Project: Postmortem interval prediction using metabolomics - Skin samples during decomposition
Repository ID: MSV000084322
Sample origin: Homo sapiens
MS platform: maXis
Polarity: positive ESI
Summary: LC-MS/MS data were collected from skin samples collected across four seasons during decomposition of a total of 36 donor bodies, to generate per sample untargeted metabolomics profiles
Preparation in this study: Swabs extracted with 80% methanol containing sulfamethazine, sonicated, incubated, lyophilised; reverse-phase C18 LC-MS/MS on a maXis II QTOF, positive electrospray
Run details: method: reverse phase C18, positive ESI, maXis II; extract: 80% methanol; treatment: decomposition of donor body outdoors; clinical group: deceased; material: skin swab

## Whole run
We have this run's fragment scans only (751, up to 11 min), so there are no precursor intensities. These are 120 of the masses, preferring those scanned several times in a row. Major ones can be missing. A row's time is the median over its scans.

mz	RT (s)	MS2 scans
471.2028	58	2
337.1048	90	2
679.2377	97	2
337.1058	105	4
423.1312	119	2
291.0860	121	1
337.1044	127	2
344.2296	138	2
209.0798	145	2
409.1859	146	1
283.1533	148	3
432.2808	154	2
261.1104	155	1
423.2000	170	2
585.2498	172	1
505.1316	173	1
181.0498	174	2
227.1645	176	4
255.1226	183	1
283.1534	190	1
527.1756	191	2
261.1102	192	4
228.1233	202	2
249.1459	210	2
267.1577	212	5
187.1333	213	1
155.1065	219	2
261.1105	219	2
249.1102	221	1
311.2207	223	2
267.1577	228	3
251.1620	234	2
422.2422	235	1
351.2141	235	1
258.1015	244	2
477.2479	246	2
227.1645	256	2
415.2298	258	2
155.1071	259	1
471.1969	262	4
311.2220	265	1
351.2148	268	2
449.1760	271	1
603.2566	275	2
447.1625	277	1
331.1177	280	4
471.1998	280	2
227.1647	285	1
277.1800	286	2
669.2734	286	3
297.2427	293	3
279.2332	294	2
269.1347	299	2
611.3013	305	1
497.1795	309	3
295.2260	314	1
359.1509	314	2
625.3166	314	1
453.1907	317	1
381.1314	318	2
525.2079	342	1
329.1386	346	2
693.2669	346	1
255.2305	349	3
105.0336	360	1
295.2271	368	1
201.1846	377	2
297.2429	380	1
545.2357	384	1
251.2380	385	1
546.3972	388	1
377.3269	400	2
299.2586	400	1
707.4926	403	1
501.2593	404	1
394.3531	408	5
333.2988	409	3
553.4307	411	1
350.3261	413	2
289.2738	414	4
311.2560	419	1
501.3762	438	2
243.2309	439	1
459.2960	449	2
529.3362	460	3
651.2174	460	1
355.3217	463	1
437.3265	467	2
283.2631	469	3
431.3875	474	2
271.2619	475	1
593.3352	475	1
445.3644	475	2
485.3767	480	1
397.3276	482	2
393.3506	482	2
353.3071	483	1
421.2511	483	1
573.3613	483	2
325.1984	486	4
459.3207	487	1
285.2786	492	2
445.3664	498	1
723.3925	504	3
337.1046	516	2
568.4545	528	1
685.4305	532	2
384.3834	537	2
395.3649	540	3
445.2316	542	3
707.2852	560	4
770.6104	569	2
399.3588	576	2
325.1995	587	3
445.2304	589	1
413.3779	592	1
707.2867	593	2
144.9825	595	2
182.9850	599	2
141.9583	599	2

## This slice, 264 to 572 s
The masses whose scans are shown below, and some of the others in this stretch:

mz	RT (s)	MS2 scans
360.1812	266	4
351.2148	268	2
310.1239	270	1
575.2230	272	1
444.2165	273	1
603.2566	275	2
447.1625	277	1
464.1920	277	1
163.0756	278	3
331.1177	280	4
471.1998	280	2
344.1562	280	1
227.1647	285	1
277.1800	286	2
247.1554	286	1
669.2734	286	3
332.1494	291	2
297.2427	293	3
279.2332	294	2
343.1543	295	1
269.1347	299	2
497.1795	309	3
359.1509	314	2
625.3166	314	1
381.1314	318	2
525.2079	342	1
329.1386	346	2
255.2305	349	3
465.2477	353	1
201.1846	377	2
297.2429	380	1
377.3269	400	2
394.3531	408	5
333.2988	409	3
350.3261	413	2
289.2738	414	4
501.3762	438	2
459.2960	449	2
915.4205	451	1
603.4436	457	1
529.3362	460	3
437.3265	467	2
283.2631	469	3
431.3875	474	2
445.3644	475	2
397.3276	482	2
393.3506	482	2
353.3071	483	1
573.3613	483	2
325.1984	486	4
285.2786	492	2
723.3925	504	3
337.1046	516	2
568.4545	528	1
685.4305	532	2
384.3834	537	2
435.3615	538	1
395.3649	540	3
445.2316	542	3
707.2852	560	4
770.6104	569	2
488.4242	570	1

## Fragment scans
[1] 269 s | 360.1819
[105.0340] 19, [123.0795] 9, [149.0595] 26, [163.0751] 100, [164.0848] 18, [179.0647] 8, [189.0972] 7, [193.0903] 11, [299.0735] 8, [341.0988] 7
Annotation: Best ion formula, uncertain: C20H26NO5+.
Assigned peaks: 105.0340: C7H5O+; 123.0795: C8H11O+; 149.0595: C9H9O2+; 163.0751: C10H11O2+ (C10H15NO3 lost)

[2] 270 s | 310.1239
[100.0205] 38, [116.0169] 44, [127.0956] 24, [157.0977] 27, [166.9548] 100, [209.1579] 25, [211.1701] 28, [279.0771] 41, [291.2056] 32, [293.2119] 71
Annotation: Best ion formula, uncertain: C12H25NO4PS+. A better scan would help confirm this. Some main peaks are unassigned, so the spectrum may be mixed.

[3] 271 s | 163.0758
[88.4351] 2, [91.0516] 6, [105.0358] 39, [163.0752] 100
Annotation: Ion formula C10H11O2+; adduct and structure open. A better scan would help confirm this.

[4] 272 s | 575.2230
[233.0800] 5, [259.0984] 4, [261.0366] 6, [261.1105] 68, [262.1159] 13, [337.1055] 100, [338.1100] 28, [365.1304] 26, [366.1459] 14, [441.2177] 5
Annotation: Best ion formula, uncertain: C31H36NaO9+.
Assigned peaks: 259.0984: C15H15O4+

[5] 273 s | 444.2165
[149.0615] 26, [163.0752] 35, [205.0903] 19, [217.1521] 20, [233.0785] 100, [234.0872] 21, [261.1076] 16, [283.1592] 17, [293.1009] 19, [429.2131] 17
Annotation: Best ion formula, uncertain: C20H39KNO5S+. This ion alone may not settle the call.
Assigned peaks: 163.0752: C10H11O2+; 205.0903: C9H17O3S+; 234.0872: C11H17KNO2+; 261.1076: C10H22KO5+ (C10H17NS lost); 283.1592: C12H27O5S+ (C8H12KN lost)

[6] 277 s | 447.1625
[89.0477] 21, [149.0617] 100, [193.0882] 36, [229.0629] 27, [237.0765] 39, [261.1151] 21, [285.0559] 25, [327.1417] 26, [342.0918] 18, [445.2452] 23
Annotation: Ion formula C23H27O9+; adduct and structure open. A better scan would help confirm this. Some main peaks are unassigned, so the spectrum may be mixed.

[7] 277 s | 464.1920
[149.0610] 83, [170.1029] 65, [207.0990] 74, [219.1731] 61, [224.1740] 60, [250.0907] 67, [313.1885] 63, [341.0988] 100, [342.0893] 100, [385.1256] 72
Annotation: Best ion formula, uncertain: C23H30NO9+. A better scan would help confirm this. Some main peaks are unassigned, so the spectrum may be mixed.

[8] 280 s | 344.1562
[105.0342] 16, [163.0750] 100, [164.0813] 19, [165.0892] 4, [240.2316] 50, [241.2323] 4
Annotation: Best ion formula, uncertain: C20H23O5+. What was isolated is the M+1 isotope of that ion.

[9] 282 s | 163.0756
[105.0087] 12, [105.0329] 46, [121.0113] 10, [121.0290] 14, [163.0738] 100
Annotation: Likely formula C10H10O2 ([M+H]+, ion C10H11O2+).
Possible structures for C10H10O2 [M+H]+ (probability): Allyl benzoate, C=CCOC(=O)c1ccccc1 0.35; 2-hydroxy-5-[(E)-prop-1-enyl]cyclohepta-2,4,6-trien-1-one, CC=Cc1ccc(O)c(=O)cc1 0.11; 1-(7-methoxycyclohepta-1,3,4,6-tetraen-1-yl)ethanone, COC1=CC=C=CC=C1C(C)=O 0.08; none of these 0.46
Assigned peaks: 105.0329: C7H5O+ (C3H6O lost); 121.0290: C7H5O2+ (C3H6 lost); 163.0738: precursor

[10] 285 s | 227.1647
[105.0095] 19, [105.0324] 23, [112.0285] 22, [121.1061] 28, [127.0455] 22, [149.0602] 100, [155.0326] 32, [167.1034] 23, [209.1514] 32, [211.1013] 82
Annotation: Best ion formula, uncertain: C13H23O3+. A better scan would help confirm this. Some main peaks are unassigned, so the spectrum may be mixed.

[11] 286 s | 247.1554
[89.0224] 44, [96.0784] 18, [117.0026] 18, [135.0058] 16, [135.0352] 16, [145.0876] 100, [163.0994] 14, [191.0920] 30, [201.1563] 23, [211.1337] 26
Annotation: Likely formula C12H22O5 ([M+H]+, ion C12H23O5+). A better scan would help confirm this.
Possible structures for C12H22O5 [M+H]+ (probability): dibutyl (s)-malate, CCCCOC(=O)CC(O)C(=O)OCCCC 0.17; butyl 2-(2-butoxy-2-oxoethoxy)acetate, CCCCOC(=O)COCC(=O)OCCCC 0.05; none of these 0.78
Assigned peaks: 89.0224: C3H5O3+ (C9H18O2 lost); 145.0876: C7H13O3+ (C5H10O2 lost); 191.0920: C8H15O5+ (C4H8 lost); 211.1337: C12H19O3+ (2 H2O lost)

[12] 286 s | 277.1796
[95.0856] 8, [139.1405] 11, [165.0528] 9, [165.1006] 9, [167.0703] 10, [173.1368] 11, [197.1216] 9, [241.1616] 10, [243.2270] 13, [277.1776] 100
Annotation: Best ion formula, uncertain: C15H26NaO3+. A better scan would help confirm this.

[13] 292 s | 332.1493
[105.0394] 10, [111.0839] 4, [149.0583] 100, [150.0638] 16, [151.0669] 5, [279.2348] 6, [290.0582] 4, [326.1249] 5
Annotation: Best ion formula, uncertain: C18H22NO5+.
Assigned peaks: 149.0583: C9H9O2+ (C9H13NO3 lost)

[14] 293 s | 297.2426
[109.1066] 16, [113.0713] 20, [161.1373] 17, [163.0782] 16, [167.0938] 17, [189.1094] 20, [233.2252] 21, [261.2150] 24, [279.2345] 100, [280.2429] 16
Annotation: Best ion formula, uncertain: C18H33O3+. Some main peaks are unassigned, so the spectrum may be mixed.

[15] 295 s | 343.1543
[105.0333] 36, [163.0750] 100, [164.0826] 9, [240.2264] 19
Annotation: Likely Di(propylene glycol) dibenzoate, CC(COCC(C)OC(=O)c1ccccc1)OC(=O)c1ccccc1 (C20H22O5, [M+H]+). A better scan would help confirm this.
Possible structures for C20H22O5 [M+H]+ (probability): Di(propylene glycol) dibenzoate, CC(COCC(C)OC(=O)c1ccccc1)OC(=O)c1ccccc1 0.76; 2-(2-benzoyloxypropoxy)propyl benzoate, CC(COC(=O)c1ccccc1)OCC(C)OC(=O)c1ccccc1 0.06; none of these 0.18
Assigned peaks: 105.0333: C7H5O+ benzoyl; 163.0750: C10H11O2+ from *CC(C)OC(=O)c1ccccc1

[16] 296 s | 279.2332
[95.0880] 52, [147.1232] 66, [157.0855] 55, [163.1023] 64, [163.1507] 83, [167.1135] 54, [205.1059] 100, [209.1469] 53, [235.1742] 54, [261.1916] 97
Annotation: No confident match or formula.

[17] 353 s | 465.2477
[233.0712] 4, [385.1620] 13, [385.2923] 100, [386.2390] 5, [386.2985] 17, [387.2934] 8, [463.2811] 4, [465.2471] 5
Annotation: [M+Na]+ of C20H42O8S; a weak lead is CCCCCCCCCCCCOCCOCCOCCOCCOS(=O)(=O)O or something close to it. This ion alone may not settle the call.
Assigned peaks: 385.2923: C20H42NaO5+ (SO3 lost); 465.2471: precursor

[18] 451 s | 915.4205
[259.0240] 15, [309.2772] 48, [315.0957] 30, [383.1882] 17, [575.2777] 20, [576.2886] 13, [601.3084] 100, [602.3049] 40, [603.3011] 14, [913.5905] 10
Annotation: Best ion formula, uncertain: C44H67O20+.
Assigned peaks: 259.0240: C13H7O6+; 309.2772: C20H37O2+; 315.0957: C10H19O11+; 601.3084: C26H49O15+; 603.3011: C29H47O13+

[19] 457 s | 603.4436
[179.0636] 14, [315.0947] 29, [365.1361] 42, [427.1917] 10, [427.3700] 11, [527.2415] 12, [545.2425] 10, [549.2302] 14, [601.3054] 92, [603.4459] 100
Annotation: Unassigned.

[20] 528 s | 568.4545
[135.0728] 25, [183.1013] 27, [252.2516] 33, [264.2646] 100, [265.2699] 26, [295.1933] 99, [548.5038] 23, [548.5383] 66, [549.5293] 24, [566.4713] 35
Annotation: Best ion formula, uncertain: C33H62NO6+. This ion alone may not settle the call. Some main peaks are unassigned, so the spectrum may be mixed.

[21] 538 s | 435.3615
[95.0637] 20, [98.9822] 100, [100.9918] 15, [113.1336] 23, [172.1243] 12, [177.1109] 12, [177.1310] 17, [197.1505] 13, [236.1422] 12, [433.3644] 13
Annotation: Best ion formula, uncertain: C24H52O4P+. A better scan would help confirm this. Some main peaks are unassigned, so the spectrum may be mixed.

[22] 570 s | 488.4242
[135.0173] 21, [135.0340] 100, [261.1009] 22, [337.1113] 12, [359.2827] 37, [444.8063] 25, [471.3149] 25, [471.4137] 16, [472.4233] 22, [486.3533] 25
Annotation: Best ion formula, uncertain: C28H58NO5+. This ion alone may not settle the call. Some main peaks are unassigned, so the spectrum may be mixed.

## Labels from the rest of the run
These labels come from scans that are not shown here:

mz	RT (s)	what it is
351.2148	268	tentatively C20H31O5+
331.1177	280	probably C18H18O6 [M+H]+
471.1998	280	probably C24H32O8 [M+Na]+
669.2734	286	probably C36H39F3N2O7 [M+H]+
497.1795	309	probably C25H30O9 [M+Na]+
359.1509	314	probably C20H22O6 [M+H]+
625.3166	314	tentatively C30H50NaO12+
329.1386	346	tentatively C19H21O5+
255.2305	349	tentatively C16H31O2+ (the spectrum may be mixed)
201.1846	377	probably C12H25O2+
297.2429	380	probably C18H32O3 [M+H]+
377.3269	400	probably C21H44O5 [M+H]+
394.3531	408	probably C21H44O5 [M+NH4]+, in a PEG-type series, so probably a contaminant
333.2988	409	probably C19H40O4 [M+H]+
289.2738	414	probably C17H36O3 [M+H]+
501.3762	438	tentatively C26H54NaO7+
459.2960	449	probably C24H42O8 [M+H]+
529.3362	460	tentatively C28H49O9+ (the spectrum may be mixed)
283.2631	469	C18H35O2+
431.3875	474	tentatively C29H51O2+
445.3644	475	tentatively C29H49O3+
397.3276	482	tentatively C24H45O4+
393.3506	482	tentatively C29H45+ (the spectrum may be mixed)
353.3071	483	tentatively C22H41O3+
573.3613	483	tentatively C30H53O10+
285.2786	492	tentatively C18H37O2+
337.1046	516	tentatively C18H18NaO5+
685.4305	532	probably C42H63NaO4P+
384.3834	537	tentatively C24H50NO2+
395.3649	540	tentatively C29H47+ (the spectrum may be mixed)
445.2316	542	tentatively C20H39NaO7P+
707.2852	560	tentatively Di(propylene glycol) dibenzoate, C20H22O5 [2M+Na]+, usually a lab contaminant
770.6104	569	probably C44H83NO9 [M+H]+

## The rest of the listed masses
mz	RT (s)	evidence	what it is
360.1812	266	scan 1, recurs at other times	tentatively C20H26NO5+ (perhaps background, or a peak's tail)
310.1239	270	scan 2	tentatively C12H25NO4PS+ (the spectrum may be mixed)
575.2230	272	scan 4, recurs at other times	tentatively C31H36NaO9+ (perhaps background, or a peak's tail)
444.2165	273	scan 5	tentatively C20H39KNO5S+
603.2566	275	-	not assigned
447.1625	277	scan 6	probably C23H27O9+ (the spectrum may be mixed)
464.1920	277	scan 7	tentatively C23H30NO9+ (the spectrum may be mixed)
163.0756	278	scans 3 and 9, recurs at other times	probably C10H10O2 [M+H]+ (perhaps background, or a peak's tail)
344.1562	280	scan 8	perhaps an isotope peak of C20H23O5+
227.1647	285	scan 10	tentatively C13H23O3+ (the spectrum may be mixed)
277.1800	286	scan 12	tentatively C15H26NaO3+
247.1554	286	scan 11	probably C12H22O5 [M+H]+
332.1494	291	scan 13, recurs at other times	tentatively C18H22NO5+ (perhaps background, or a peak's tail)
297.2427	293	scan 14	tentatively C18H33O3+ (the spectrum may be mixed)
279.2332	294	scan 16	not assigned
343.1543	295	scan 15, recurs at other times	likely Di(propylene glycol) dibenzoate, C20H22O5 [M+H]+, usually a lab contaminant (perhaps background, or a peak's tail)
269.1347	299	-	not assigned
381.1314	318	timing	probably [M+Na]+ of the molecule that gives 359.1509 (C20H22O6)
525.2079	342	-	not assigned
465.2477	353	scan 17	tentatively CCCCCCCCCCCCOCCOCCOCCOCCOS(=O)(=O)O or an isomer, C20H42O8S [M+Na]+, usually a lab contaminant
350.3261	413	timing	probably [M+NH4]+ of the molecule that gives 333.2988 (C19H40O4)
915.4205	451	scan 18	tentatively C44H67O20+
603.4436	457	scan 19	not assigned
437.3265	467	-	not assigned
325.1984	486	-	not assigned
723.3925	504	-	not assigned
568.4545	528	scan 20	tentatively C33H62NO6+ (the spectrum may be mixed)
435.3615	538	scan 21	tentatively C24H52O4P+ (the spectrum may be mixed)
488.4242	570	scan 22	tentatively C28H58NO5+ (the spectrum may be mixed)

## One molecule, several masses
- At 314 s, 2 masses probably come from one molecule, C20H22O6: 359.1509 [M+H]+ and 381.1314 [M+Na]+.
- At 409 s, 2 masses probably come from one molecule, C19H40O4: 333.2988 [M+H]+ and 350.3261 [M+NH4]+.